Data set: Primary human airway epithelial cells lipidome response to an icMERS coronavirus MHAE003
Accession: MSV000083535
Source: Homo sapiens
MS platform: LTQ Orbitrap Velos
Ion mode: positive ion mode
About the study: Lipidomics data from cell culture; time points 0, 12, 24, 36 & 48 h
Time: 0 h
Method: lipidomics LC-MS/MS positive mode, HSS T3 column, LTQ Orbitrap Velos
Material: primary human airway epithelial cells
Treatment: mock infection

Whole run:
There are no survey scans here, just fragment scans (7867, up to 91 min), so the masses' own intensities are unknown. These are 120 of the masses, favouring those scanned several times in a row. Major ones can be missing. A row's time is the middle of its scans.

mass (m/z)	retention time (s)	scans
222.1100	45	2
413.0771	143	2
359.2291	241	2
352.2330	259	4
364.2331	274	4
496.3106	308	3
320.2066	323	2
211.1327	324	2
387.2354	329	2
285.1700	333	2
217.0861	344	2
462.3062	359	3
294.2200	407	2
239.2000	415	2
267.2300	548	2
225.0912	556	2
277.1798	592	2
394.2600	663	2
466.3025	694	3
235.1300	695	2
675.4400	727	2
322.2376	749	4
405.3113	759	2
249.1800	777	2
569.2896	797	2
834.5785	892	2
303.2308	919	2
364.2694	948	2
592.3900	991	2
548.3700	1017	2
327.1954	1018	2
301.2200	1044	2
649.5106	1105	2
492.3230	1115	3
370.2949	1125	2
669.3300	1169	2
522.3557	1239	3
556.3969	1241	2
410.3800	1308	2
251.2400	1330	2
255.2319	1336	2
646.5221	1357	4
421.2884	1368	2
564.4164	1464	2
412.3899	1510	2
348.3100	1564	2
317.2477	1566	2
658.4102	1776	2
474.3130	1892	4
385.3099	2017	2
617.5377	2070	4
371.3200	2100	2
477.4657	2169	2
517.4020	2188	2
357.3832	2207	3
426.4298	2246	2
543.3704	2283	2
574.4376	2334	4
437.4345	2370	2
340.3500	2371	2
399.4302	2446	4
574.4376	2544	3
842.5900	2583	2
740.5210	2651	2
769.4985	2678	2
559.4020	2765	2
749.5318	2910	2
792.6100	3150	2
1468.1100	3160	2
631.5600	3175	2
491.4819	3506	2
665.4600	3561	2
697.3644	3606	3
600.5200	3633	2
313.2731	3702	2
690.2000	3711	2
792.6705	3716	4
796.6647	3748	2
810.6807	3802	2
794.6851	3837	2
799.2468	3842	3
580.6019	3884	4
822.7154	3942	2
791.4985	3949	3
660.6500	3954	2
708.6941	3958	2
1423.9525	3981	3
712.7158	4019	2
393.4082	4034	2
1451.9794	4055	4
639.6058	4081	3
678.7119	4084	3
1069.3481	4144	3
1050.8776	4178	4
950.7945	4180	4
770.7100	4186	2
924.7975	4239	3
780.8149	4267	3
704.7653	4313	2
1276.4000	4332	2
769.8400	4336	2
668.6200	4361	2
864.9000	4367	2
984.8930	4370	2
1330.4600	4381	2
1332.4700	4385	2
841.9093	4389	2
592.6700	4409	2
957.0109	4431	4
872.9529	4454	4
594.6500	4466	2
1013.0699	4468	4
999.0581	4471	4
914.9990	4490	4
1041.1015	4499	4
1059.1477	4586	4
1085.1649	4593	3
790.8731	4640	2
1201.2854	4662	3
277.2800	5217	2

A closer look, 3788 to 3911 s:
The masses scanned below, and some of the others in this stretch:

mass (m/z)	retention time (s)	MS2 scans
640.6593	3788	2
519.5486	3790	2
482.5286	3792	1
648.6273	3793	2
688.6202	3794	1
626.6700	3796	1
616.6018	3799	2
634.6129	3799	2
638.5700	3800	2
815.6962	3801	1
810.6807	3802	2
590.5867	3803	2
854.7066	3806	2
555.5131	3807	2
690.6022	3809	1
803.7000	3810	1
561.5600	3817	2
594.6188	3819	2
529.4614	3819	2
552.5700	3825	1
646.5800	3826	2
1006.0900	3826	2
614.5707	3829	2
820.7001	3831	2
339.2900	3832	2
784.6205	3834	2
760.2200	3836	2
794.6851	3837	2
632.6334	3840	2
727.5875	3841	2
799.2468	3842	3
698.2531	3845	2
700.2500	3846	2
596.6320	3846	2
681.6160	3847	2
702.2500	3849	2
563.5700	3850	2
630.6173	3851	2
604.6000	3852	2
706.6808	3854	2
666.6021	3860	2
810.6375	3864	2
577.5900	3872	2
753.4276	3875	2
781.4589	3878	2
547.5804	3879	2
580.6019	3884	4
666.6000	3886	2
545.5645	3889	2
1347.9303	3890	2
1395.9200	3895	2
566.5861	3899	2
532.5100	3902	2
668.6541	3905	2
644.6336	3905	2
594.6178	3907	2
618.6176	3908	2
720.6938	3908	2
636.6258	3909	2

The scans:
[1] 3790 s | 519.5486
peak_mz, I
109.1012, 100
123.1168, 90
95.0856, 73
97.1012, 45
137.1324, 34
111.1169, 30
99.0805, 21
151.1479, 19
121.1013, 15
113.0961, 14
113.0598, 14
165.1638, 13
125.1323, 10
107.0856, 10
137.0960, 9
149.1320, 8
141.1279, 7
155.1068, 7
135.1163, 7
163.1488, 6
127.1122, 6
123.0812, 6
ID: Candidate ion formulas, none certain: C36H71O+ 0.77. The first would be C36H70O as [M+H]+. Under C36H71O+: assigned ions: 165.1638 C12H21+, 163.1488 C12H19+, 151.1479 C11H19+, 149.1320 C11H17+, 141.1279 C9H17O+, 137.1324 C10H17+, 135.1163 C10H15+, 127.1122 C8H15O+, 125.1323 C9H17+, 123.1168 C9H15+, 121.1013 C9H13+, 113.0961 C7H13O+, 111.1169 C8H15+, 109.1012 C8H13+, 107.0856 C8H11+, 99.0805 C6H11O+, 97.1012 C7H13+, 95.0856 C7H11+.

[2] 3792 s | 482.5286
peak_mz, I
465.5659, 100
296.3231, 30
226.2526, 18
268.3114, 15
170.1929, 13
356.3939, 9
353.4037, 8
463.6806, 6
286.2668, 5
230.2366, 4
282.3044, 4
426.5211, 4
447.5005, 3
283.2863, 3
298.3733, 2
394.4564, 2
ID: Best ion formula, uncertain: C32H68NO+. This scan alone may not settle the call. Much of the strong signal is not assigned to this ion.

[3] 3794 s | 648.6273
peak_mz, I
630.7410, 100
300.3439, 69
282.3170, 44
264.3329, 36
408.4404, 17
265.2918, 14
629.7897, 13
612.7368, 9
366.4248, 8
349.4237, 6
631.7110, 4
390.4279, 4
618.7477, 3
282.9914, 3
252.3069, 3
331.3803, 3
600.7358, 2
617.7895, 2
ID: Composition C42H82NO3+; not identified further. This scan alone may not settle the call. Much of the strong signal is not assigned to this ion.

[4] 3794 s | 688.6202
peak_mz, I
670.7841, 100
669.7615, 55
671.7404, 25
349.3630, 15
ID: Composition C42H83NNaO4+; not identified further. Another ion of the same compound would help confirm this.

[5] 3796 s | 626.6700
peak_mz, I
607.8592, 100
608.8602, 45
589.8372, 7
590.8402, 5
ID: Best ion formula, uncertain: C41H86NO2+. The selected precursor is its M+2 isotope peak.

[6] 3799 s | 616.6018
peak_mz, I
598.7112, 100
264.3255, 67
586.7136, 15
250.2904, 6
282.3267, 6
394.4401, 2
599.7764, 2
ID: Composition C41H78NO2+; not identified further. This scan alone may not settle the call. Much of the strong signal is not assigned to this ion.

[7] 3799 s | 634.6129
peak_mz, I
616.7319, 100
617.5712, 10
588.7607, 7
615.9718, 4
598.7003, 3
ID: Reads as inorganic or metal-containing ion.

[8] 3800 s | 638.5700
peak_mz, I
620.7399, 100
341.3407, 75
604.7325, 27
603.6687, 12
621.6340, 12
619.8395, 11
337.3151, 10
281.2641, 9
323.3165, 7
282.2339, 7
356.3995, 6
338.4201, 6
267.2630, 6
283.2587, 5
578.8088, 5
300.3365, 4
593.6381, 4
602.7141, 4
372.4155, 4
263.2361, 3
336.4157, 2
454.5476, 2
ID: Best ion formula, uncertain: C39H76NO5+.

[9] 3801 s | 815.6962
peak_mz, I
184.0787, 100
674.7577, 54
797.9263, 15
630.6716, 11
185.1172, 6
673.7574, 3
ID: Best ion formula, uncertain: C47H96N2O6P+. Much of the strong signal is not assigned to this ion.

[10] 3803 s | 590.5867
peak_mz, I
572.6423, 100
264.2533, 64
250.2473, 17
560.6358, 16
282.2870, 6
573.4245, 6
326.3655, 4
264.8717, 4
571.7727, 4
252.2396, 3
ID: Best ion formula, uncertain: C39H76NO2+. Much of the strong signal is not assigned to this ion.

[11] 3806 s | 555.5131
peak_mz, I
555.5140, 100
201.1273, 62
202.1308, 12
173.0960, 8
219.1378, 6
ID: Candidate ion formulas, none certain: C38H67O2+ 0.74. Under C38H67O2+: fragment formulas: 219.1378 C14H19O2+, 201.1273 C14H17O+, 173.0960 C12H13O+.

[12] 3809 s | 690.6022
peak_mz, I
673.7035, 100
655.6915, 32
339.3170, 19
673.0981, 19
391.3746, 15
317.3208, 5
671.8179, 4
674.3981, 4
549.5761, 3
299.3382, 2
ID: Composition C43H80NO5+; not identified further. This scan alone may not settle the call. Much of the strong signal is not assigned to this ion.

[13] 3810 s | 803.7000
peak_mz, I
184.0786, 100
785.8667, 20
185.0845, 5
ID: Best ion formula, uncertain: C46H96N2O6P+. Much of the strong signal is not assigned to this ion.

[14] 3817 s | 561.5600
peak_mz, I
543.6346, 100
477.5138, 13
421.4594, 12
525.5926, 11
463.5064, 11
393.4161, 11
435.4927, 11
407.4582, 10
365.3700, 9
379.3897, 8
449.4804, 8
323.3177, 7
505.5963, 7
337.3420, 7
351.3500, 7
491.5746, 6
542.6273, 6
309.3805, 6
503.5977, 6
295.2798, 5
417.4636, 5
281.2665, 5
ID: Best ion formula, uncertain: C38H73O2+. This scan alone may not settle the call. Much of the strong signal is not assigned to this ion.

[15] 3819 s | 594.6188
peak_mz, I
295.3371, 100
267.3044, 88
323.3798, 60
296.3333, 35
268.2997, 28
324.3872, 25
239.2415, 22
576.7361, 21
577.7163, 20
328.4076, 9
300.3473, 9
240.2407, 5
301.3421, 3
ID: Best ion formula, uncertain: C39H80NO2+.
Annotated peaks: m/z 296.3333 C20H42N+ | m/z 295.3371 C21H43+ | m/z 268.2997 C18H38N+ | m/z 267.3044 C19H39+

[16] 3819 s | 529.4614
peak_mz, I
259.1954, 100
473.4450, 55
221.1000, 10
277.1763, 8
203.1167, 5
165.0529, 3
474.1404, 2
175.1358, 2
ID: Composition C35H61O3+; not identified further. This scan alone may not settle the call. Much of the strong signal is not assigned to this ion.

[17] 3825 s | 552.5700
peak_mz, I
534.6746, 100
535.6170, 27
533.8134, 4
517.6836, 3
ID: Best ion formula, uncertain: C36H74NO2+.

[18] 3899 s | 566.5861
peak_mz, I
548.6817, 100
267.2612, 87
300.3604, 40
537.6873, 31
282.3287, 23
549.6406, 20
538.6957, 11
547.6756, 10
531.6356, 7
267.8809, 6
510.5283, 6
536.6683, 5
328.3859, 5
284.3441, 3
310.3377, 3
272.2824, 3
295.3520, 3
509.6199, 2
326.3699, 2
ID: Best ion formula, uncertain: C37H76NO2+. Much of the strong signal is not assigned to this ion.

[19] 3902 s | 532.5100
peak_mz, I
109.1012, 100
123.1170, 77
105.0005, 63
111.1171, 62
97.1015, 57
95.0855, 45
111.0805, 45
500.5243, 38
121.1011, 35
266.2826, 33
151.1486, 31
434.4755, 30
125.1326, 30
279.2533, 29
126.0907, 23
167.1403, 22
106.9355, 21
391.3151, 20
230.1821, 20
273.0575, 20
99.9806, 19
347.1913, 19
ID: By mass alone: 151.1486 C11H19+, 125.1326 C9H17+, 123.1170 C9H15+, 121.1011 C9H13+, 111.1171 C8H15+, 109.1012 C8H13+, 97.1015 C7H13+, 95.0855 C7H11+.

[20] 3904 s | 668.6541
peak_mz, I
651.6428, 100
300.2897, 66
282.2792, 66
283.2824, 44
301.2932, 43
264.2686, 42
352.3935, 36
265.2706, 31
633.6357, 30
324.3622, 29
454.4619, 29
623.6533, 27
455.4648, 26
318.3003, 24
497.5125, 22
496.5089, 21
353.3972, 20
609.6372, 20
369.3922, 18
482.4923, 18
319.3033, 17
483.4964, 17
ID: Composition C42H86NO4+; not identified further.

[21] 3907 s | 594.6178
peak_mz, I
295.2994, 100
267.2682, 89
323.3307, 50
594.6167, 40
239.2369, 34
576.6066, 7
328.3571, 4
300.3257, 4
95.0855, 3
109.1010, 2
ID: Composition C39H80NO2+; not identified further. This scan alone may not settle the call.
Annotated peaks: m/z 594.6167 precursor | m/z 576.6066 C39H78NO+ (loss of H2O) | m/z 328.3571 C21H46NO+ | m/z 323.3307 C22H43O+ | m/z 295.2994 C20H39O+ | m/z 267.2682 C18H35O+ | m/z 239.2369 C16H31O+

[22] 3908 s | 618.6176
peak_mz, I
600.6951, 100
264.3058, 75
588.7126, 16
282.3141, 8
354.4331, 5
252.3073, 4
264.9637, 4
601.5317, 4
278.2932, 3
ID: Composition C41H80NO2+; not identified further. This scan alone may not settle the call. Much of the strong signal is not assigned to this ion.

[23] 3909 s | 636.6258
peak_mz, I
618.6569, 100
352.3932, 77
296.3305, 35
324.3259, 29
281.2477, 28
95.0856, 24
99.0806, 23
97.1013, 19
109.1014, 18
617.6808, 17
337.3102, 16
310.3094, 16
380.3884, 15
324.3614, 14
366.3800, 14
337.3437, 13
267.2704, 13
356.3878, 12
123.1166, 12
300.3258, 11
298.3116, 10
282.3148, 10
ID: Best ion formula, uncertain: C41H82NO3+.
Annotated peaks: m/z 380.3884 C25H50NO+ | m/z 356.3878 C23H50NO+ | m/z 352.3932 C24H50N+ | m/z 337.3102 C22H41O2+ | m/z 324.3614 C22H46N+ | m/z 324.3259 C21H42NO+ | m/z 310.3094 C20H40NO+ | m/z 300.3258 C19H42NO+ | m/z 298.3116 C19H40NO+ | m/z 296.3305 C20H42N+ | m/z 282.3148 C19H40N+ | m/z 281.2477 C18H33O2+ | m/z 123.1166 C9H15+ | m/z 109.1014 C8H13+ | m/z 99.0806 C6H11O+ | m/z 97.1013 C7H13+ | m/z 95.0856 C7H11+

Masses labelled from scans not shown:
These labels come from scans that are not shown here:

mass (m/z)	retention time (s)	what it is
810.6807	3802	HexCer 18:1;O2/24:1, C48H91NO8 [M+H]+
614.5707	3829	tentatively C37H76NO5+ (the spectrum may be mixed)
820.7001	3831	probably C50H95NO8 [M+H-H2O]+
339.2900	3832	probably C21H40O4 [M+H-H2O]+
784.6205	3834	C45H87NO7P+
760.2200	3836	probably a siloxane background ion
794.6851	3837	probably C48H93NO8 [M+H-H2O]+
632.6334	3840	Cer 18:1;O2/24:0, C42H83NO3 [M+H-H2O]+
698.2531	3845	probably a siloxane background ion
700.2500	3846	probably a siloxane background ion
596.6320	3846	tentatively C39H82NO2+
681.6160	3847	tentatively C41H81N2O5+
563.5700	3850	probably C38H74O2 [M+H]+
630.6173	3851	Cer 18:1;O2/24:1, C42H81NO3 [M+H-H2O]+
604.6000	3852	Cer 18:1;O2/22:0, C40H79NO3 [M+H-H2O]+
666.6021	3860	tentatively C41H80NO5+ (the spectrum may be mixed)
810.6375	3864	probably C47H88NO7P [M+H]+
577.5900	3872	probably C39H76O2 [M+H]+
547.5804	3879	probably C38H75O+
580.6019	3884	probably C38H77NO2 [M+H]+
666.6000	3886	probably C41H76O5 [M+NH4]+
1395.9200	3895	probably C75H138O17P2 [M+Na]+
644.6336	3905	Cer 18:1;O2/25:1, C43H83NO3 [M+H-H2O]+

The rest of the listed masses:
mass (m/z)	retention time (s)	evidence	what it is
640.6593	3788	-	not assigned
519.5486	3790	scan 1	not assigned
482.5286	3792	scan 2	tentatively C32H68NO+ (the spectrum may be mixed)
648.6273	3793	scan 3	probably C42H82NO3+ (the spectrum may be mixed)
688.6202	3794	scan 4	probably C42H83NNaO4+
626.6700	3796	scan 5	perhaps an isotope peak of C41H86NO2+
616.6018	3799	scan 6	probably C41H78NO2+ (the spectrum may be mixed)
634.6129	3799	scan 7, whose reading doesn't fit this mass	not assigned
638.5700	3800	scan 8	tentatively C39H76NO5+
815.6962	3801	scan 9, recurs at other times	tentatively C47H96N2O6P+ (the spectrum may be mixed) (perhaps background, or a peak's tail)
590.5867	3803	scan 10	tentatively C39H76NO2+ (the spectrum may be mixed)
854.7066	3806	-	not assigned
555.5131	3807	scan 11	not assigned
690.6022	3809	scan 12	probably C43H80NO5+ (the spectrum may be mixed)
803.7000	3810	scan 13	tentatively C46H96N2O6P+ (the spectrum may be mixed)
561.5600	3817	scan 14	tentatively C38H73O2+ (the spectrum may be mixed)
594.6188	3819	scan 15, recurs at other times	tentatively C39H80NO2+ (perhaps background, or a peak's tail)
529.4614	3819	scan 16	probably C35H61O3+ (the spectrum may be mixed)
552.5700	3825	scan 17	tentatively C36H74NO2+
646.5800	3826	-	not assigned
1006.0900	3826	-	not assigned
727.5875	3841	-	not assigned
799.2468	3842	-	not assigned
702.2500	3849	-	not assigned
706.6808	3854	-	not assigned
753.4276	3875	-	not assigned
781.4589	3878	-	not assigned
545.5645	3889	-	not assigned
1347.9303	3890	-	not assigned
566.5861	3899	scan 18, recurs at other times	tentatively C37H76NO2+ (the spectrum may be mixed) (perhaps background, or a peak's tail)
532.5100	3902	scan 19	not assigned
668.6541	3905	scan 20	probably C42H86NO4+
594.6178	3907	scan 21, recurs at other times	probably C39H80NO2+ (perhaps background, or a peak's tail)
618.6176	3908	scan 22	probably C41H80NO2+ (the spectrum may be mixed)
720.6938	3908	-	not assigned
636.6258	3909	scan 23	tentatively C41H82NO3+